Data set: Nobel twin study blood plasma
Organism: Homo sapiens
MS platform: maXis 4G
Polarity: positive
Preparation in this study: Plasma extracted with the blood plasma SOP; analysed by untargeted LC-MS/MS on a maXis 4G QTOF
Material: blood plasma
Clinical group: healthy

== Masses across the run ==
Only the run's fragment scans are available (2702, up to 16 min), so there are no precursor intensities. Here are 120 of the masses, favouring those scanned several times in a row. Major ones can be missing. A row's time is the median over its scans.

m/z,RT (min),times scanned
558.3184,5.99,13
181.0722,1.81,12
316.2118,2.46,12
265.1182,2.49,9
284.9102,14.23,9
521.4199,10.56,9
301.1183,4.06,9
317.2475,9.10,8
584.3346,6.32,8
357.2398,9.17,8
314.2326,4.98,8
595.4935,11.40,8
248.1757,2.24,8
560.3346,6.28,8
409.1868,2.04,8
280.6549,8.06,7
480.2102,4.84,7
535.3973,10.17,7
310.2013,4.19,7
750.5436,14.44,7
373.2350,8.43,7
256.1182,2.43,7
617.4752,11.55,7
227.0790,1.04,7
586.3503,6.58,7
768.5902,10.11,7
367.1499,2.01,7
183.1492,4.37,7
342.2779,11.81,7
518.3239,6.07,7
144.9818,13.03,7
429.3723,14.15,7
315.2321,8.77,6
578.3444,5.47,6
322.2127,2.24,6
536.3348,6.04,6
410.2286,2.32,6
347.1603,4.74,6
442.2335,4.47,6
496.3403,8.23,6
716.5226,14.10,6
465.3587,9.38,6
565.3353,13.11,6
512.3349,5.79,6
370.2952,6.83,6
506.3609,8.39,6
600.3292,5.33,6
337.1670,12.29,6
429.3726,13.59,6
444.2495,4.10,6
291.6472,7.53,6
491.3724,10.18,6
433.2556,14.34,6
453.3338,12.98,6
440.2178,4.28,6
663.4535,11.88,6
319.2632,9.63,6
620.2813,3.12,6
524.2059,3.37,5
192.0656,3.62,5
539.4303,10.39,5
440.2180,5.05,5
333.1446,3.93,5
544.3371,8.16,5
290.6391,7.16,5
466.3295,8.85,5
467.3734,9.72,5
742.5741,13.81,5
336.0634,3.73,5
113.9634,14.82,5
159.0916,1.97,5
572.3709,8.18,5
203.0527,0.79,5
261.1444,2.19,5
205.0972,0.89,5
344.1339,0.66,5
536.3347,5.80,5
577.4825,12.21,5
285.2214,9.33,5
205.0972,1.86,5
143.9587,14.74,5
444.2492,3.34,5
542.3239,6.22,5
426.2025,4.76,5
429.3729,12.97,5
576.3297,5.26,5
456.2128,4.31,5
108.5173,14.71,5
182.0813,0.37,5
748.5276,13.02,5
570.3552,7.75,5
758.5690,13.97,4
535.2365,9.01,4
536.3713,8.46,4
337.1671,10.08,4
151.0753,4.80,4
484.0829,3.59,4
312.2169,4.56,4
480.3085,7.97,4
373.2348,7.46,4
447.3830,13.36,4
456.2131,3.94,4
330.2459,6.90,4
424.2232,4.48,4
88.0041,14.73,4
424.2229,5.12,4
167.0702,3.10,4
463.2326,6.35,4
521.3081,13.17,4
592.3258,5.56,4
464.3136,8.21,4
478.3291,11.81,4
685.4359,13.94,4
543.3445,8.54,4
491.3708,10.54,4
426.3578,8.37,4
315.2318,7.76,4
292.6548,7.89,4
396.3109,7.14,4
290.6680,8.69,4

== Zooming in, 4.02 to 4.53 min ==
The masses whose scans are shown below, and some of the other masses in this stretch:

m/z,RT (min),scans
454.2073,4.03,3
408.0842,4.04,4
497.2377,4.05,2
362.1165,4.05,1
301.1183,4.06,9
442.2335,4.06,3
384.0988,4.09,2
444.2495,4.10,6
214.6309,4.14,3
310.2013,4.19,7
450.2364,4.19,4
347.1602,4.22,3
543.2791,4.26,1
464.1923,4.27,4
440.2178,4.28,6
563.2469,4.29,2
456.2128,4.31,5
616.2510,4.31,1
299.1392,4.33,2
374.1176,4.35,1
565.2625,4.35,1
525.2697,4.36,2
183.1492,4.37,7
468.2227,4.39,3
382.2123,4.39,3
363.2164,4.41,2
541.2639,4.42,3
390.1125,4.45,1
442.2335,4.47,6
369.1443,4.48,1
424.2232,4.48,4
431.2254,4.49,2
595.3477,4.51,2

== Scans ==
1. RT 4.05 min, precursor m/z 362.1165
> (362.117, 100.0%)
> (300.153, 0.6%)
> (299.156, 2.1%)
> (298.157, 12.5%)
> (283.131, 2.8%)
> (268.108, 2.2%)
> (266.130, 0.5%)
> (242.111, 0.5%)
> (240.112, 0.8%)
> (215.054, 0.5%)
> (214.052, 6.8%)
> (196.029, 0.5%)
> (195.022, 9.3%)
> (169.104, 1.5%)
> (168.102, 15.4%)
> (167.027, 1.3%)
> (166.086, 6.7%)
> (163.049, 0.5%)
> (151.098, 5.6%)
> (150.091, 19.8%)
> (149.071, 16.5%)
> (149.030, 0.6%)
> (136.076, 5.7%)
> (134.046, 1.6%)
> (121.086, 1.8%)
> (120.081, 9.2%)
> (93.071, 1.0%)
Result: Formula C17H19N3O4S, ion [M+H]+. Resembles Omeprazole sulfone (COc1ccc2[nH]c(S(=O)(=O)Cc3ncc(C)c(OC)c3C)nc2c1) but not peak for peak; possibly an isomer.
Peaks:
120.081 C8H10N+
136.076 C8H10NO+
149.071 C8H9N2O+
150.091 C9H12NO+
166.086 C9H12NO2+ (loss of C8H8N2O2S)
168.102 C9H14NO2+ (loss of C8H6N2O2S)
283.131 C16H17N3O2+•
362.117 precursor

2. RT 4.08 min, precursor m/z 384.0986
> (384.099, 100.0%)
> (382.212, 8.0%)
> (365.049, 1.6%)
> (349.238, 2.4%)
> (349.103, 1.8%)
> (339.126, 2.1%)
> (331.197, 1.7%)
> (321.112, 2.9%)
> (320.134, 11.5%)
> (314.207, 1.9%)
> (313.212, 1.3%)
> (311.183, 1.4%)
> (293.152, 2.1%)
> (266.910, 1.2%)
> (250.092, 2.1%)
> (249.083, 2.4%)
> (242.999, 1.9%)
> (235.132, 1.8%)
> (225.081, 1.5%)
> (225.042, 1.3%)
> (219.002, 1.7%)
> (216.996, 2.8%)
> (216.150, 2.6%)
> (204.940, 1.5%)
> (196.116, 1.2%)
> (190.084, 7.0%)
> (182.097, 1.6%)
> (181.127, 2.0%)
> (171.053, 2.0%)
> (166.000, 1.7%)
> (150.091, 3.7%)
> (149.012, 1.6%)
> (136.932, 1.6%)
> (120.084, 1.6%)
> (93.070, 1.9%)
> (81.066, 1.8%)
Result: Elutes with scan 1, and the two masses fit one molecule, C17H19N3O4S, as [M+H]+ there and [M+Na]+ here. So this ion is probably C17H19N3NaO4S+.

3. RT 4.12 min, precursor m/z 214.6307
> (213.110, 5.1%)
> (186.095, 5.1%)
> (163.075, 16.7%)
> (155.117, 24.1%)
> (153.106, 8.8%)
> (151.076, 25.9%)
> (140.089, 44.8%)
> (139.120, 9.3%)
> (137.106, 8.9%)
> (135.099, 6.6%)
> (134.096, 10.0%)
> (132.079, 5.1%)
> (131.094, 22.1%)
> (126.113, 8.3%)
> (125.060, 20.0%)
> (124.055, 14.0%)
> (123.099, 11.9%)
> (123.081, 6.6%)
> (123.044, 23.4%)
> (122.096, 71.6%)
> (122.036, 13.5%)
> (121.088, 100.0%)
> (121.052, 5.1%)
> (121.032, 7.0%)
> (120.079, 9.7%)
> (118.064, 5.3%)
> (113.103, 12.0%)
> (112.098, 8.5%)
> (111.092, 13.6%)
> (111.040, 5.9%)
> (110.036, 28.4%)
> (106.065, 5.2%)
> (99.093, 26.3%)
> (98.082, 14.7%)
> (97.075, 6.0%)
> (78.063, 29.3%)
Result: No annotation.

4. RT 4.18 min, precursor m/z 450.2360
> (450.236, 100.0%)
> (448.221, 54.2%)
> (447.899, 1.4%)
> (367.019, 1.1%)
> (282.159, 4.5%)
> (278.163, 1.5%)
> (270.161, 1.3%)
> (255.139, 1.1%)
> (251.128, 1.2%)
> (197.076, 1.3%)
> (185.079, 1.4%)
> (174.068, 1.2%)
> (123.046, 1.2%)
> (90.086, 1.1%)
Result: Ion formula C24H33N3NaO4+; adduct and structure open. This ion alone may not settle the call.

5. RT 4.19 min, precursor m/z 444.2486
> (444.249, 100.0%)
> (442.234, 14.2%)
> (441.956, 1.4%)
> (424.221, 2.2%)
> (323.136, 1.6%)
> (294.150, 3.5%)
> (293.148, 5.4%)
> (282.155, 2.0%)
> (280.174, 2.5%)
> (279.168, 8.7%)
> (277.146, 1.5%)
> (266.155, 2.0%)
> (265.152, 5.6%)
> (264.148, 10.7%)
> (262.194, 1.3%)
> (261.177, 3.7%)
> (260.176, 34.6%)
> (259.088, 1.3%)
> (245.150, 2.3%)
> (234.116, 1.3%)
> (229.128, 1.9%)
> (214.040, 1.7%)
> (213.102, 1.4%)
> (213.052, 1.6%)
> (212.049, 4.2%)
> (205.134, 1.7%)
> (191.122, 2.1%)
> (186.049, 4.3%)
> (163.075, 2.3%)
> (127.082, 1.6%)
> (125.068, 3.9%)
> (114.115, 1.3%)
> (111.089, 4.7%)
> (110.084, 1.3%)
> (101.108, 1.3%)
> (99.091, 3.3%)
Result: Ion formula C24H34N3O5+; adduct and structure open. A better scan would help confirm this.

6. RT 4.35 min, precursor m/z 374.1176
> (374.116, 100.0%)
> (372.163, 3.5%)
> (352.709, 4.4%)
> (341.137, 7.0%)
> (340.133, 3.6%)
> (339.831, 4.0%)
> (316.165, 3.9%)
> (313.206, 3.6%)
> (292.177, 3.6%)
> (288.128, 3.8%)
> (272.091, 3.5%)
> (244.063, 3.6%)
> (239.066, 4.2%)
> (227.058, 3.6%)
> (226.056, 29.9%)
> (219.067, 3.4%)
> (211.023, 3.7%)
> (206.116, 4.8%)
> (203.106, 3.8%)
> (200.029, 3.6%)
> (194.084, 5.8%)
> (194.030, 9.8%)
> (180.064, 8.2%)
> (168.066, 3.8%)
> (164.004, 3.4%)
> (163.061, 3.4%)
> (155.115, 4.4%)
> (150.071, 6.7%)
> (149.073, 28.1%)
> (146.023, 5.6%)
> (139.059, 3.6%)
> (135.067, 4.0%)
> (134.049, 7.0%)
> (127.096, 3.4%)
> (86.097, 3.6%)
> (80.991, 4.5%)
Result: Best ion formula, uncertain: C18H20N3O4S+. A better scan would help confirm this.

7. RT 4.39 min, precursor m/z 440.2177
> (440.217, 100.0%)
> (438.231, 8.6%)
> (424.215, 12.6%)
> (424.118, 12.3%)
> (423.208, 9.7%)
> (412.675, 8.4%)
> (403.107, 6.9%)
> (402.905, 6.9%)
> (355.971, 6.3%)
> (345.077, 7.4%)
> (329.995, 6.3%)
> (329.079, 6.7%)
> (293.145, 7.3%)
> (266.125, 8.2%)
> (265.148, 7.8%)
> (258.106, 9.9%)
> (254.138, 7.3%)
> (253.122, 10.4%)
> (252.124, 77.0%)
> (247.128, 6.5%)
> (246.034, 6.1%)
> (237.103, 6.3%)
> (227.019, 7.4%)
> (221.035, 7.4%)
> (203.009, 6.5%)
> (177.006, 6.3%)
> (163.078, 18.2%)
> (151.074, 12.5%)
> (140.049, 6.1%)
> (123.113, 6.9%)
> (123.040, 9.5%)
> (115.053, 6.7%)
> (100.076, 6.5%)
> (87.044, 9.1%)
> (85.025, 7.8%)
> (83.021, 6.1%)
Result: Best ion formula, uncertain: C24H30N3O5+. (p = 0.66).
Peaks:
87.044 C4H7O2+
100.076 C5H10NO+
123.040 C2H7N2O4+
140.049 C10H6N+
151.074 C7H9N3O+•
237.103 C15H13N2O+
247.128 C10H19N2O5+ (loss of C14H11N)
252.124 C16H16N2O+•
253.122 C17H17O2+ (loss of C7H13N3O3)
254.138 C13H20NO4+ (loss of C11H10N2O)
266.125 C13H18N2O4+•
440.217 precursor

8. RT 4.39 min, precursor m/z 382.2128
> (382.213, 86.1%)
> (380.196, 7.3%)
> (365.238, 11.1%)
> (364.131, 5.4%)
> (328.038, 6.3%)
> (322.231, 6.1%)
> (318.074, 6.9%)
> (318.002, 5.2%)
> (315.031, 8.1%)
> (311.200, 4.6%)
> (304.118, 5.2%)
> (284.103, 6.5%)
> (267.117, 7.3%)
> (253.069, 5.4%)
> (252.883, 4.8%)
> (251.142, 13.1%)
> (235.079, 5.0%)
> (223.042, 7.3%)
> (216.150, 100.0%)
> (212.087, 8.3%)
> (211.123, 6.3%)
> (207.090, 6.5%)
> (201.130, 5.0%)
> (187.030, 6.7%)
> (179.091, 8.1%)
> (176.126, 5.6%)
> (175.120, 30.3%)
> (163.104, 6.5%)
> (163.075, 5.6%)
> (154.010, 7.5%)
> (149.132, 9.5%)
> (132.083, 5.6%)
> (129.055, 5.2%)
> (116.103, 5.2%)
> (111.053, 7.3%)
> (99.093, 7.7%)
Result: Candidate ion formulas, none certain: C22H28N3O3+, score 0.11.

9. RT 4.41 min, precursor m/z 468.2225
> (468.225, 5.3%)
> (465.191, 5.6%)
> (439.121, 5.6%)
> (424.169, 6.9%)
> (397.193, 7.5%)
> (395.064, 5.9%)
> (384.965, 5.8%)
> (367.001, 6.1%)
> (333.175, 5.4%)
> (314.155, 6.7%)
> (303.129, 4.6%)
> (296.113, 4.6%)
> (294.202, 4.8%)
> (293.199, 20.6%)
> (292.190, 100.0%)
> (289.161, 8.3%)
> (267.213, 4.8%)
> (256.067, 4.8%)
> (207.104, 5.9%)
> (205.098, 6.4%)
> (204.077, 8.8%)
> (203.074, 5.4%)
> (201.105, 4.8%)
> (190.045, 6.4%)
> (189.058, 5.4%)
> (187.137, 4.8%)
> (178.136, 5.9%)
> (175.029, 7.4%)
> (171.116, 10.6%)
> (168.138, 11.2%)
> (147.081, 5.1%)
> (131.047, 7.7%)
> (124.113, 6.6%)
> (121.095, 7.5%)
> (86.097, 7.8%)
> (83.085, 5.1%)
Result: Best ion formula, uncertain: C23H34NO9+. (p = 0.53).
Peaks:
83.085 C6H11+
86.097 C5H12N+
147.081 C10H11O+
168.138 C10H18NO+
171.116 C13H15+
292.190 C17H26NO3+ (loss of C6H8O6)
293.199 C17H27NO3+•
296.113 C14H18NO6+ (loss of C9H16O3)
468.225 precursor

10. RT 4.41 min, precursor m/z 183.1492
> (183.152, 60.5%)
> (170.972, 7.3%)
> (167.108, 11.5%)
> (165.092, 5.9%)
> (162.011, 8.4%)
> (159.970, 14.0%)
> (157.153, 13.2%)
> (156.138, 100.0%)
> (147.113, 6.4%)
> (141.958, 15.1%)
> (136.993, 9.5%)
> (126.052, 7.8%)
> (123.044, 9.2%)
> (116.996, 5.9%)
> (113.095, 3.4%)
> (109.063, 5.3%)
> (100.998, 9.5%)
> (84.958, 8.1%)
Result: Precursor loses HCN to 156.138. By mass alone: 156.138 C9H18NO+.

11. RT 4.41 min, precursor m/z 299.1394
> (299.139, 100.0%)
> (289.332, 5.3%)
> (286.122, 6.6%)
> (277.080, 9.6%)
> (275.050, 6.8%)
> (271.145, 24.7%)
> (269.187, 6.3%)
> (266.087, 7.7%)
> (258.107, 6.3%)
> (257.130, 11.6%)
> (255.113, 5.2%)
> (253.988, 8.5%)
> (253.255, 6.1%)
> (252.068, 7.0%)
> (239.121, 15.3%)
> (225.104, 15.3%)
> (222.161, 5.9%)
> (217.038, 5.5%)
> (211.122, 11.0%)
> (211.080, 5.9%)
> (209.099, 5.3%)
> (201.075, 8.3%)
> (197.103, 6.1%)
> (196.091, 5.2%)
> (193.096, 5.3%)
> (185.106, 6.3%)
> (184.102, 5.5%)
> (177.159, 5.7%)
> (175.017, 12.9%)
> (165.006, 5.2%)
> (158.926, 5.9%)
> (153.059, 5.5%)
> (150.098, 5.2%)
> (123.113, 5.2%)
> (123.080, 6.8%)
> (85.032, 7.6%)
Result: Best ion formula, uncertain: C17H19N2O3+. A better scan would help confirm this.

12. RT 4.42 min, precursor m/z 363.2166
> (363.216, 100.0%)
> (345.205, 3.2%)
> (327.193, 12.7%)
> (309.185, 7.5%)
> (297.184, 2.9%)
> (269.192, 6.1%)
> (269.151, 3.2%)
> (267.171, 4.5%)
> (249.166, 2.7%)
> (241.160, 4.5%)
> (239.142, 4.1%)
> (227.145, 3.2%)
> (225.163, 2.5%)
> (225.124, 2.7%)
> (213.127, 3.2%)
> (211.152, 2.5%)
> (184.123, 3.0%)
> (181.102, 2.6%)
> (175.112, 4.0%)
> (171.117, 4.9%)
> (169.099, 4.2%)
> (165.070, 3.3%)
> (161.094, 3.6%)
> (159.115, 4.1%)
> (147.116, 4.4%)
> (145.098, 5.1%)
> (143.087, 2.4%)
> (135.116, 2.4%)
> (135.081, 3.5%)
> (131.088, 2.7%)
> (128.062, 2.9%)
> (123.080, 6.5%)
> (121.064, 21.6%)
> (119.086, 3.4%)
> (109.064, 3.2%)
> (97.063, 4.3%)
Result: Likely formula C21H30O5 ([M+H]+, ion C21H31O5+).

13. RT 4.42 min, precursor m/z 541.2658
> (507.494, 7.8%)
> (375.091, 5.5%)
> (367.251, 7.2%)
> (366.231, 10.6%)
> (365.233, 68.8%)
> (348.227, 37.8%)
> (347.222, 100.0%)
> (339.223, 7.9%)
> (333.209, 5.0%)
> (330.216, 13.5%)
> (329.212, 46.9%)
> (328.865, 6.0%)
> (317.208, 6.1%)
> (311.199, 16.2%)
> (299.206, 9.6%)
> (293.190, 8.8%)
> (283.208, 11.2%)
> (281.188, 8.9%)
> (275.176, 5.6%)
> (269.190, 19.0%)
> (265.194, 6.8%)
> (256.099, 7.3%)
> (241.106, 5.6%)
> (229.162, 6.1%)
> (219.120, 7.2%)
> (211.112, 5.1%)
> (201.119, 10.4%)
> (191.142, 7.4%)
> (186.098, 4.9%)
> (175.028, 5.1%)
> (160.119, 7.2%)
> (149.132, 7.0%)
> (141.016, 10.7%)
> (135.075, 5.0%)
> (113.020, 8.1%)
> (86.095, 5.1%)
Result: Likely formula C27H40O11 ([M+H]+, ion C27H41O11+).

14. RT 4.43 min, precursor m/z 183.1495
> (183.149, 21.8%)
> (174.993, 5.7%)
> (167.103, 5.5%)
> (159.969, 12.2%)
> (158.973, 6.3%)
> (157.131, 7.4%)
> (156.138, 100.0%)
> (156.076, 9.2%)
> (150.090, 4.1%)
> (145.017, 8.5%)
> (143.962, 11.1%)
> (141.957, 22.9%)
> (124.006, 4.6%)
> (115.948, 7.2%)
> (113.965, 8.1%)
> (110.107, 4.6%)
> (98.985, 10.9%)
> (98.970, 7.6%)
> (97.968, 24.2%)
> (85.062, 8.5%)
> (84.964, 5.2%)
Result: Best ion formula, uncertain: C10H19N2O+. (p = 0.76).
Peaks:
156.138 C9H18NO+ (loss of HCN)
183.149 precursor

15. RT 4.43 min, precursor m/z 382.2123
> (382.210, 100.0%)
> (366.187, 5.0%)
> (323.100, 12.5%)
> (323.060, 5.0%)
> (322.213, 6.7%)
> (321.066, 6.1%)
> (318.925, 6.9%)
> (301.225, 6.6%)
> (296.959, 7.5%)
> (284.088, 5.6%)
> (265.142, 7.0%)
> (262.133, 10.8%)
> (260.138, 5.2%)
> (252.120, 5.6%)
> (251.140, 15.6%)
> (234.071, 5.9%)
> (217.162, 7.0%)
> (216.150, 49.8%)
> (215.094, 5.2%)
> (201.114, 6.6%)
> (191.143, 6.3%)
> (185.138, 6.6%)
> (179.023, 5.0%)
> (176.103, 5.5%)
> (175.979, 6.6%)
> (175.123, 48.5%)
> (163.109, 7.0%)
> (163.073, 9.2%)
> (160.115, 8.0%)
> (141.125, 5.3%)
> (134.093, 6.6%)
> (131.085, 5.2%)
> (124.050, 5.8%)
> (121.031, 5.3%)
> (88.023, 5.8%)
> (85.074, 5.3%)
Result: Best ion formula, uncertain: C22H28N3O3+. (p = 0.58).
Peaks:
124.050 C5H6N3O+
131.085 C10H11+
163.073 C8H9N3O+•
163.109 C9H13N3+•
175.123 C11H15N2+
176.103 C6H14N3O3+
191.143 C13H19O+ (loss of C9H9N3O2)
201.114 C13H15NO+•
215.094 C13H13NO2+•
216.150 C13H18N3+ (loss of C9H10O3)
251.140 C16H17N3+•
260.138 C14H18N3O2+ (loss of C8H10O)
262.133 C17H16N3+ (loss of C5H12O3)
265.142 C13H19N3O3+•
382.210 precursor

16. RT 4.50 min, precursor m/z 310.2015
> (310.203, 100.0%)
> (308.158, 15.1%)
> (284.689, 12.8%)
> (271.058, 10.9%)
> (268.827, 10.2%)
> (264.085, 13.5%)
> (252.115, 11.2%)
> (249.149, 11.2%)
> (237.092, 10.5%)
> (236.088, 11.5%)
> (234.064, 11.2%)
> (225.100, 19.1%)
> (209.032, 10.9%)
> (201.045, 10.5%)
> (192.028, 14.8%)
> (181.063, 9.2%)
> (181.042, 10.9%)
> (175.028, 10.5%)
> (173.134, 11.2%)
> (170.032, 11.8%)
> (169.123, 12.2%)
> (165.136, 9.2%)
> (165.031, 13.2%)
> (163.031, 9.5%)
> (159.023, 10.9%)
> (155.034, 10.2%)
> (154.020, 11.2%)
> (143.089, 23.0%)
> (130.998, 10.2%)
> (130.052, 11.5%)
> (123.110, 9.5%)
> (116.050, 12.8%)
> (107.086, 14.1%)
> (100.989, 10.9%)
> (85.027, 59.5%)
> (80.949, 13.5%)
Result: By mass alone: 155.034 C7H7O4+, 107.086 C8H11+.

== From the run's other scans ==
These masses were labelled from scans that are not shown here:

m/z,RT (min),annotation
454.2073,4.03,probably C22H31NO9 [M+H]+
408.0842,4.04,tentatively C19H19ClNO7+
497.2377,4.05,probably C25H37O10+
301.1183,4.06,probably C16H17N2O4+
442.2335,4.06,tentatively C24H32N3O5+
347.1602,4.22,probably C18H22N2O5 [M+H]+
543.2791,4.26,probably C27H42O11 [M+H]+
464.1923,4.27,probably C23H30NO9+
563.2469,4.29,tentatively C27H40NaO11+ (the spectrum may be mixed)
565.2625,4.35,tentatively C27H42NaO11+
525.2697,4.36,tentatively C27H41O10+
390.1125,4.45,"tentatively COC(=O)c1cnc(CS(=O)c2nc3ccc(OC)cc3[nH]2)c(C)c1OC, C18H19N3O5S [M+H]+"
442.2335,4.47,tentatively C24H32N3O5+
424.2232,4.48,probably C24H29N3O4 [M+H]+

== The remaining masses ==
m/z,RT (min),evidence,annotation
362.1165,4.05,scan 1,"tentatively Omeprazole sulfone or an isomer, C17H19N3O4S [M+H]+"
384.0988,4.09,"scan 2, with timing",probably [M+Na]+ of the molecule that gives 362.1165 (tentatively Omeprazole sulfone or an isomer)
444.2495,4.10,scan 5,probably C24H34N3O5+
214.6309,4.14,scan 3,no label
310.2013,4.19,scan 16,no label
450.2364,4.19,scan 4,probably C24H33N3NaO4+
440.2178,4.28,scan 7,tentatively C24H30N3O5+
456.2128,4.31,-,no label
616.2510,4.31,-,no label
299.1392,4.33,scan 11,tentatively C17H19N2O3+
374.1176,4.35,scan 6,tentatively C18H20N3O4S+
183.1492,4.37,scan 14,tentatively C10H19N2O+
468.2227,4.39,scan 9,tentatively C23H34NO9+
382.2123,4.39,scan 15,tentatively C22H28N3O3+
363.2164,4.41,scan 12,probably C21H30O5 [M+H]+
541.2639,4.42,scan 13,probably C27H40O11 [M+H]+
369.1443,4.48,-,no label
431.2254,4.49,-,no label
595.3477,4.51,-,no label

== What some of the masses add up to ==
- At 4.05 min, 2 masses probably come from one molecule, tentatively Omeprazole sulfone or an isomer (C17H19N3O4S): 362.1165 [M+H]+ and 384.0988 [M+Na]+.